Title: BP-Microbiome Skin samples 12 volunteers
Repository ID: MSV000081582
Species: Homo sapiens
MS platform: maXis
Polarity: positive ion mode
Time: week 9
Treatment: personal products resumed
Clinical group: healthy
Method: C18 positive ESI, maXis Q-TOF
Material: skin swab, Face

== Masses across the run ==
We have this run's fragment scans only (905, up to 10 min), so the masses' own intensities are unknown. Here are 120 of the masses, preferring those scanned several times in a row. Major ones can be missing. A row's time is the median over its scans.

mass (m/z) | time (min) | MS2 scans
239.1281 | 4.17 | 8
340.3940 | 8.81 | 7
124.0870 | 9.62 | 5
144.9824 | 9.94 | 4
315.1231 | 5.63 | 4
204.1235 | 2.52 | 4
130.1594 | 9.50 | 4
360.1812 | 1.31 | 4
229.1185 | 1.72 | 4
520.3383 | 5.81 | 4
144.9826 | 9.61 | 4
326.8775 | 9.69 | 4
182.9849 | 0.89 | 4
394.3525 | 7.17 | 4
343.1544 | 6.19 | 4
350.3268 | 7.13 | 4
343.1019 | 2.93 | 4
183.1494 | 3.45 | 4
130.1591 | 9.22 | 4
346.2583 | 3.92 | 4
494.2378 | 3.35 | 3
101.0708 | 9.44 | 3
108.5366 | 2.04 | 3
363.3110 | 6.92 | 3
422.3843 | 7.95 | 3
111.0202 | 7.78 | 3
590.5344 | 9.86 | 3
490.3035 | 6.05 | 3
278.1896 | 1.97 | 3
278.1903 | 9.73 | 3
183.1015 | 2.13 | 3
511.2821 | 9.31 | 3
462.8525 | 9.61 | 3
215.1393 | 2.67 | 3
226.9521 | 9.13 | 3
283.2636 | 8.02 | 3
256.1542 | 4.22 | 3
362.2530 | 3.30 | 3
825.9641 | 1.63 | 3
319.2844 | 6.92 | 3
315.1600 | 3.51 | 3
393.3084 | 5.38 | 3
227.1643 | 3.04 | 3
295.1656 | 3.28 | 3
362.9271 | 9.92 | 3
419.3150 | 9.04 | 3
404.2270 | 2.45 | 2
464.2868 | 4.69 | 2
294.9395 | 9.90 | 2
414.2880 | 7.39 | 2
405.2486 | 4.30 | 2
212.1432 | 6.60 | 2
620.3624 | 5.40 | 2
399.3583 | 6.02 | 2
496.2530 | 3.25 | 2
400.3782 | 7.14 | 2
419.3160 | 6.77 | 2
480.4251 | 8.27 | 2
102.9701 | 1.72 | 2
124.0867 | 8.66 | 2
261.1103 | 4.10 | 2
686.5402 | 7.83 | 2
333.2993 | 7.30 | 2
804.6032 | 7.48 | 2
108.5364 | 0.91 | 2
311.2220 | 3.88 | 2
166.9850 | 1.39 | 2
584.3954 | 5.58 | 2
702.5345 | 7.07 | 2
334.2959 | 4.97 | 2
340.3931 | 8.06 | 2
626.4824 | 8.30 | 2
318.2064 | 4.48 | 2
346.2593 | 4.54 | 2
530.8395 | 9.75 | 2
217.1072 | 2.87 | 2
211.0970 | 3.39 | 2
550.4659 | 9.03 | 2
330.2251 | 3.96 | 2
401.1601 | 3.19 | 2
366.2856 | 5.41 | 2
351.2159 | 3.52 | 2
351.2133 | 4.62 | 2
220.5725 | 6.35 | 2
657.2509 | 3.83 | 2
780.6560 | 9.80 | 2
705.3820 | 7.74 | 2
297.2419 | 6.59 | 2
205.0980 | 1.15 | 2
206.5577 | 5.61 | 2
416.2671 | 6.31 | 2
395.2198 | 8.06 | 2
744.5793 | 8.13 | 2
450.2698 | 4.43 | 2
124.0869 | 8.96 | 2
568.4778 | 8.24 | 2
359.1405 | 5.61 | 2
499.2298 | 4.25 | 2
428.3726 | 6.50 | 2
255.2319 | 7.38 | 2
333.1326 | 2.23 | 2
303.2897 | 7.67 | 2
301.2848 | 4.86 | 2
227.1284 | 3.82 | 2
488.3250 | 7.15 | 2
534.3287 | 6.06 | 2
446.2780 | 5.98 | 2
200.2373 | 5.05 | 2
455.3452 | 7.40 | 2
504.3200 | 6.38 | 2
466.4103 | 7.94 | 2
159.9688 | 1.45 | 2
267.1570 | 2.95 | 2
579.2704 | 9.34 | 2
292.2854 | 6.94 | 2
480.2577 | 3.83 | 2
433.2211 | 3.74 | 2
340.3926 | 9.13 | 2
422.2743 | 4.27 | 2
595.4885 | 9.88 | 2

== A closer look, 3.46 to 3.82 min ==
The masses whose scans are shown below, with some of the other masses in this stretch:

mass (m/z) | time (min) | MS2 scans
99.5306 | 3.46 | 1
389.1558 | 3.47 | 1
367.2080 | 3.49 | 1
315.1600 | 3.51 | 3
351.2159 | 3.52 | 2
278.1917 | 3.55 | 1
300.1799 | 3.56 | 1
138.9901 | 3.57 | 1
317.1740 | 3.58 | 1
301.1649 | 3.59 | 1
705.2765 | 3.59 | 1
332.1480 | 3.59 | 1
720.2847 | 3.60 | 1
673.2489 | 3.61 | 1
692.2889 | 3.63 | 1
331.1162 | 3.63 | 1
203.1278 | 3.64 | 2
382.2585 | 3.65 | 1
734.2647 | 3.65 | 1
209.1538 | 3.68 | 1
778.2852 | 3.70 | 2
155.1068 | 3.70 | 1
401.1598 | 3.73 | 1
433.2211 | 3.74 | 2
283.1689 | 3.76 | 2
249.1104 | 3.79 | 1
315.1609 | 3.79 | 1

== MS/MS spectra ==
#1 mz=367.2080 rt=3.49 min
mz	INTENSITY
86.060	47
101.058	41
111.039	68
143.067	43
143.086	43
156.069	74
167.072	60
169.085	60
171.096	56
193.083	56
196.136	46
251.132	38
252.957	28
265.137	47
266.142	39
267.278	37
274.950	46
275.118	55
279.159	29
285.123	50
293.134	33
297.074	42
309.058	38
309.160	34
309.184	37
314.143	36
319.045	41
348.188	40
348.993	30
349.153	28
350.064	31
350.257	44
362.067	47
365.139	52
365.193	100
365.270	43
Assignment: Small ions: 143.086 C11H11+, 86.060 C4H8NO+.

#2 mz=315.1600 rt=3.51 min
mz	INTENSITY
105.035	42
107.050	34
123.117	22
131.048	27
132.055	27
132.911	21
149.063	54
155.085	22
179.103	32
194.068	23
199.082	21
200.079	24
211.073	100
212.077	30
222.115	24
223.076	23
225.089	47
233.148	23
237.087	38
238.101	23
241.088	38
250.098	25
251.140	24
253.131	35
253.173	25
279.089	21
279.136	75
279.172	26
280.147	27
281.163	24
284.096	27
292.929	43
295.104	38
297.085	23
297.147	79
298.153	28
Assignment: Likely formula C19H22O4 ([M+H]+, ion C19H23O4+). Much of the strong signal is not assigned to this ion.

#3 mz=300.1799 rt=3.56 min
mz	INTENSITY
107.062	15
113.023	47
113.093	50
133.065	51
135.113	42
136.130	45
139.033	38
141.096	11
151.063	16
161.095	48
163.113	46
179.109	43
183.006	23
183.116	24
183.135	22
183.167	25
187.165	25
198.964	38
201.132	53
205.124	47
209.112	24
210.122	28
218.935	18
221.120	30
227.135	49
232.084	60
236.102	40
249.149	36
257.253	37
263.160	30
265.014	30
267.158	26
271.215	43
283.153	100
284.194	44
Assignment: Best ion formula, uncertain: C15H26NO5+. Much of the strong signal is not assigned to this ion.

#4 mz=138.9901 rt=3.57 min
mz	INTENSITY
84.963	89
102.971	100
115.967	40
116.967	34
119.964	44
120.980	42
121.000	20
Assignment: Likely inorganic or metal-containing ion.

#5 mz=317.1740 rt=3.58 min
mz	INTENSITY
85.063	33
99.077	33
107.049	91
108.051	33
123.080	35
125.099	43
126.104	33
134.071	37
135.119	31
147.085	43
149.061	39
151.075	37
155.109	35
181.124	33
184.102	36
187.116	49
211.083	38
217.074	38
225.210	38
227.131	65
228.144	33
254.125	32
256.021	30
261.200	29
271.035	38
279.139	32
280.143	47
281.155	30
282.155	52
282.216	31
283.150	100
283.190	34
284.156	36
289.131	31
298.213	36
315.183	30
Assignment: Best ion formula, uncertain: C19H25O4+. A better scan would help confirm this. Much of the strong signal is not assigned to this ion.

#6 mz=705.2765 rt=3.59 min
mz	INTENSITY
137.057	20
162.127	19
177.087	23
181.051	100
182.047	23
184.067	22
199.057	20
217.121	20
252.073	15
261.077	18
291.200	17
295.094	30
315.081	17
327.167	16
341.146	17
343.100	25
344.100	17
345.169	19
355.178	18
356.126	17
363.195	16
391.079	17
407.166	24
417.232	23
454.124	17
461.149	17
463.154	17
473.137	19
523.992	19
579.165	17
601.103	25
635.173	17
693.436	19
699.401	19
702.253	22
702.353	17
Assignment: Likely formula C35H44O15 ([M+H]+, ion C35H45O15+). Likely class: Lignan glycosides. A better scan would help confirm this.
Annotated peaks: 181.051: C9H9O4+ | 217.121: C14H17O2+ | 261.077: C14H13O5+ | 295.094: C18H15O4+ | 327.167: C13H27O9+ | 341.146: C13H25O10+ | 343.100: C15H19O9+ | 345.169: C20H25O5+ | 355.178: C18H27O7+ | 363.195: C24H27O3+ | 407.166: C21H27O8+ | 461.149: C16H29O15+ | 579.165: C27H31O14+
Structure candidates for C35H44O15 [M+H]+, most likely first: COc1cc(CC(CO)C(CO)Cc2ccc(OC3OC(COC(=O)c4cc(OC)c(O)c(OC)c4)C(O)C(O)C3O)c(OC)c2)ccc1O (in silico): 14% | other: 86%

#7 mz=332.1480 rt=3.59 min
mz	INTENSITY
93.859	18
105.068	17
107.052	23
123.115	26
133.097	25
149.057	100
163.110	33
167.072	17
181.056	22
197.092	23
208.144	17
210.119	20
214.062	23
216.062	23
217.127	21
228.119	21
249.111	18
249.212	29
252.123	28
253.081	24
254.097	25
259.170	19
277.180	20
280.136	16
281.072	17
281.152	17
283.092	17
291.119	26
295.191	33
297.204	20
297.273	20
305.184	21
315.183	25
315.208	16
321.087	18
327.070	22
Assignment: Best ion formula, uncertain: C18H22NO5+. A better scan would help confirm this. Much of the strong signal is not assigned to this ion.

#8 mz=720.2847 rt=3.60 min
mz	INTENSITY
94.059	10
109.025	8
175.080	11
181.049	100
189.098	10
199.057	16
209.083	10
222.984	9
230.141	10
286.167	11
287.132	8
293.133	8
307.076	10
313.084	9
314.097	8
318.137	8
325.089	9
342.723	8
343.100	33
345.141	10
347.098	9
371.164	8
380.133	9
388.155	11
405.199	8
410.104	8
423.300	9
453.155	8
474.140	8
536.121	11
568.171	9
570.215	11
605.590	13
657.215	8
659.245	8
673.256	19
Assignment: Best ion formula, uncertain: C35H46NO15+.
Annotated peaks: 181.049: C9H9O4+ | 287.132: C10H23O9+ | 293.133: C23H17+ | 313.084: C21H13O3+ | 318.137: C10H24NO10+ | 343.100: C15H19O9+ | 347.098: C14H19O10+ | 371.164: C25H23O3+ | 380.133: C18H22NO8+ | 388.155: C24H22NO4+ | 453.155: C25H25O8+ | 474.140: C23H24NO10+ | 657.215: C33H37O14+
Structure candidates for C35H42O15 [M+NH4]+, most likely first: COc1cc(CC2COC(c3ccc(OC4OC(COC(=O)c5cc(OC)c(O)c(OC)c5)C(O)C(O)C4O)c(OC)c3)C2CO)ccc1O: 15% | COc1cc(C2c3cc(O)c(OC)cc3CC(CO)C2COC2OC(COC(=O)c3cc(OC)c(O)c(OC)c3)C(O)C(O)C2O)ccc1O: 4% | other: 81%

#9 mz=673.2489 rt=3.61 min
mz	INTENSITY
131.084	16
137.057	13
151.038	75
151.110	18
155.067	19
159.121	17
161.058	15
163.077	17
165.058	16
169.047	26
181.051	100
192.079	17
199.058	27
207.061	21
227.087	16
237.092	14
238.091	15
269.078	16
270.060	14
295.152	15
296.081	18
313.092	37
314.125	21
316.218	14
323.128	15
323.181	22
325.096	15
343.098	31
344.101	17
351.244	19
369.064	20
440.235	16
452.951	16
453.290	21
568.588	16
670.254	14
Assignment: Best ion formula, uncertain: C32H42NaO14+. A better scan would help confirm this.
Annotated peaks: 137.057: C6H10NaO2+ | 151.038: C8H7O3+ | 151.110: C8H16NaO+ | 155.067: C6H12NaO3+ | 161.058: C8H10NaO2+ | 169.047: C6H10NaO4+ | 207.061: C9H12NaO4+ | 237.092: C16H13O2+

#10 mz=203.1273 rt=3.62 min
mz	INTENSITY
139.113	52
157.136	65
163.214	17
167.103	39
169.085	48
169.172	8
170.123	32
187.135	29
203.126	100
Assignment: Best ion formula, uncertain: C10H19O4+.

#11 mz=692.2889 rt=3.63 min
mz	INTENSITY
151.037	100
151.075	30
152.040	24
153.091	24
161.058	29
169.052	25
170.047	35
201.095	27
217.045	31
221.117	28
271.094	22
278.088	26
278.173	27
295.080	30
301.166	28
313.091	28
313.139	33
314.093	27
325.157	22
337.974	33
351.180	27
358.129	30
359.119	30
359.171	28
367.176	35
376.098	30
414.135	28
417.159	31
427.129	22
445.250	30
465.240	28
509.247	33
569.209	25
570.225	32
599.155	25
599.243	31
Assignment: Best ion formula, uncertain: C34H46NO14+. A better scan would help confirm this.
Annotated peaks: 151.037: C8H7O3+ | 151.075: C9H11O2+ | 153.091: C9H13O2+ | 221.117: C13H17O3+ | 271.094: C16H15O4+ | 278.088: C10H16NO8+ | 278.173: C16H24NO3+ | 295.080: C14H15O7+ | 301.166: C15H25O6+ | 313.091: C14H17O8+ | 325.157: C24H21O+ | 351.180: C19H27O6+ | 358.129: C19H20NO6+ | 359.119: C12H23O12+ | 359.171: C17H27O8+ | 367.176: C19H27O7+ | 376.098: C25H14NO3+ | 417.159: C15H29O13+ | 445.250: C33H33O+ | 465.240: C32H33O3+ | 599.243: C32H39O11+

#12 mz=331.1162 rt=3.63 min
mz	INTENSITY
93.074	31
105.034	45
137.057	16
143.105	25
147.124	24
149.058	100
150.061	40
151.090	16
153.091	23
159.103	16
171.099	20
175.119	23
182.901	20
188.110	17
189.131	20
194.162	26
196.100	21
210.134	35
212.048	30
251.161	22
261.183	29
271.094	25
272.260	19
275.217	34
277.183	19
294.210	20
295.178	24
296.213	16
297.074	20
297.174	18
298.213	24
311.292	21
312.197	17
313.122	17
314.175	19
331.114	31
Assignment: Precursor loses C2H4O2 to 271.094. Small ions: 147.124 C5H15N4O+.

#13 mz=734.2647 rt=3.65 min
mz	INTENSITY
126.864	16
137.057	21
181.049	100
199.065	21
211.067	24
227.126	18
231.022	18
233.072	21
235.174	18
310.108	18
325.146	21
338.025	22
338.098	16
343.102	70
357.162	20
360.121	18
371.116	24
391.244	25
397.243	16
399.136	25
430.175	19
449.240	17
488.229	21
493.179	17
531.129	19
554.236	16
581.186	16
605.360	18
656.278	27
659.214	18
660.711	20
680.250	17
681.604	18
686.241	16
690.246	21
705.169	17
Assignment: Best ion formula, uncertain: C35H44NO16+.
Annotated peaks: 181.049: C9H9O4+ | 227.126: C12H19O4+ | 310.108: C18H16NO4+ | 343.102: C15H19O9+ | 357.162: C28H21+ | 360.121: C22H18NO4+ | 371.116: C13H23O12+ | 399.136: C29H19O2+ | 531.129: C22H27O15+ | 554.236: C30H36NO9+ | 581.186: C27H33O14+ | 680.250: C32H42NO15+ | 686.241: C34H40NO14+

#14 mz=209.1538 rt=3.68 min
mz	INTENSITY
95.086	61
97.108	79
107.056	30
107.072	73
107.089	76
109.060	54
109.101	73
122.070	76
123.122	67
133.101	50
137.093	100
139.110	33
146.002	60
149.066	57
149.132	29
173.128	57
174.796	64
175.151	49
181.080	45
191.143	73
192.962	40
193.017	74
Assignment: The ion is C13H21O2+. Much of the strong signal is not assigned to this ion.

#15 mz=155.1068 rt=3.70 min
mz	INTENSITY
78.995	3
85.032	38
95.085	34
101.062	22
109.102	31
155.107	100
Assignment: Likely formula C9H14O2 ([M+H]+, ion C9H15O2+).
Annotated peaks: 95.085: C7H11+ | 109.102: C8H13+ | 155.107: C9H15O2+ precursor
Structure candidates for C9H14O2 [M+H]+, most likely first: 7-methyloct-7-ene-2,4-dione, C=C(C)CCC(=O)CC(C)=O: 7% | methyl (1S)-5,5-dimethylcyclopent-2-ene-1-carboxylate, COC(=O)C1C=CCC1(C)C: 6% | 4-(2-methylbutan-2-yl)-3H-furan-2-one, CCC(C)(C)C1=COC(=O)C1: 5% | Boschnialactone, CC1CCC2CC(=O)OCC12: 4% | 4-(2-methylidenebutyl)oxolan-2-one, C=C(CC)CC1COC(=O)C1: 3% | other: 75%

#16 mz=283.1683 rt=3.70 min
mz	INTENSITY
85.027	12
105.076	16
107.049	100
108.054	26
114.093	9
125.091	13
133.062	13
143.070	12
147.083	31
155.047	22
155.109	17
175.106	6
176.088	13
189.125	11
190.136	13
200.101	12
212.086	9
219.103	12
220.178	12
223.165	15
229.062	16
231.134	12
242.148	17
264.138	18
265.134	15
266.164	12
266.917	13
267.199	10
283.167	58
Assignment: Best ion formula, uncertain: C19H23O2+. Much of the strong signal is not assigned to this ion.

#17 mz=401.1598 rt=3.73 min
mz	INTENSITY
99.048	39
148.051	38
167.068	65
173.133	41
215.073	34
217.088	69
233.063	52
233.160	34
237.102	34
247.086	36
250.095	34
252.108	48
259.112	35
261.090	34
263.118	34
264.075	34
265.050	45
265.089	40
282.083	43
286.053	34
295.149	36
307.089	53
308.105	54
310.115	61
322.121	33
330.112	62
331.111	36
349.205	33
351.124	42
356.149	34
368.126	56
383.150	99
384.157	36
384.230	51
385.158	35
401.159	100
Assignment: Best ion formula, uncertain: C22H25O7+. A better scan would help confirm this. Much of the strong signal is not assigned to this ion.

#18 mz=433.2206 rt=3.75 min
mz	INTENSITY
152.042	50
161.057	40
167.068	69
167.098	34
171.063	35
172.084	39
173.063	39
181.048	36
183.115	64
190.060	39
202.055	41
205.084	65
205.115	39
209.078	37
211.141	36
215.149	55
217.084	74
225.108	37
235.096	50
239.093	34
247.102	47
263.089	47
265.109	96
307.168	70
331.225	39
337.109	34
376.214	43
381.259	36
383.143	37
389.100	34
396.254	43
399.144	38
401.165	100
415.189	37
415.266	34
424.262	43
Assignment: Best ion formula, uncertain: C24H33O7+. A better scan would help confirm this. Much of the strong signal is not assigned to this ion.

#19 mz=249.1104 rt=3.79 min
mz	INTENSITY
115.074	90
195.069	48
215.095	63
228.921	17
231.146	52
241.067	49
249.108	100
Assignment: Best ion formula, uncertain: C12H18NaO4+. Another ion of the same compound would help confirm this. Much of the strong signal is not assigned to this ion.

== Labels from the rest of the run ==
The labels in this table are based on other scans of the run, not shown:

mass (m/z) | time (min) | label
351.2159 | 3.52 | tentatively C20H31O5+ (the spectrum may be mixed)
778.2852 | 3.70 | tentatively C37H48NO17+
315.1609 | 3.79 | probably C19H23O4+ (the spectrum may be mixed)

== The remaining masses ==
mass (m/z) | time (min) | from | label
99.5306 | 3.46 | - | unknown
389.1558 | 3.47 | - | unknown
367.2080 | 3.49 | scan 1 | unknown
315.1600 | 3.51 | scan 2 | probably C19H22O4 [M+H]+ (the spectrum may be mixed)
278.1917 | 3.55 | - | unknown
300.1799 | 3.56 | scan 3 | tentatively C15H26NO5+ (the spectrum may be mixed)
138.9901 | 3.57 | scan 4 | probably an inorganic or metal-containing ion
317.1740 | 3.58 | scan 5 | tentatively C19H25O4+ (the spectrum may be mixed)
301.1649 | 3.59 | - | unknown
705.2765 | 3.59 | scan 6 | probably C35H44O15 [M+H]+
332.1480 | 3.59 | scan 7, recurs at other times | tentatively C18H22NO5+ (the spectrum may be mixed) (perhaps background, or a peak's tail)
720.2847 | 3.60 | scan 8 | tentatively C35H46NO15+
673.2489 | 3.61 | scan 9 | tentatively C32H42NaO14+
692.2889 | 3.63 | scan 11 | tentatively C34H46NO14+
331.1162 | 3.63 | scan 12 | unknown
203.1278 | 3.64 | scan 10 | tentatively C10H19O4+
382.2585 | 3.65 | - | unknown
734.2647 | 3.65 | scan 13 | tentatively C35H44NO16+
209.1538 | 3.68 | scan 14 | probably C13H21O2+ (the spectrum may be mixed)
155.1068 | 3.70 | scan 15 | probably C9H14O2 [M+H]+
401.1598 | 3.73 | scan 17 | tentatively C22H25O7+ (the spectrum may be mixed)
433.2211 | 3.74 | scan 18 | tentatively C24H33O7+ (the spectrum may be mixed)
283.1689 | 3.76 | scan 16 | tentatively C19H23O2+ (the spectrum may be mixed)
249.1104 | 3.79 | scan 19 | tentatively C12H18NaO4+ (the spectrum may be mixed)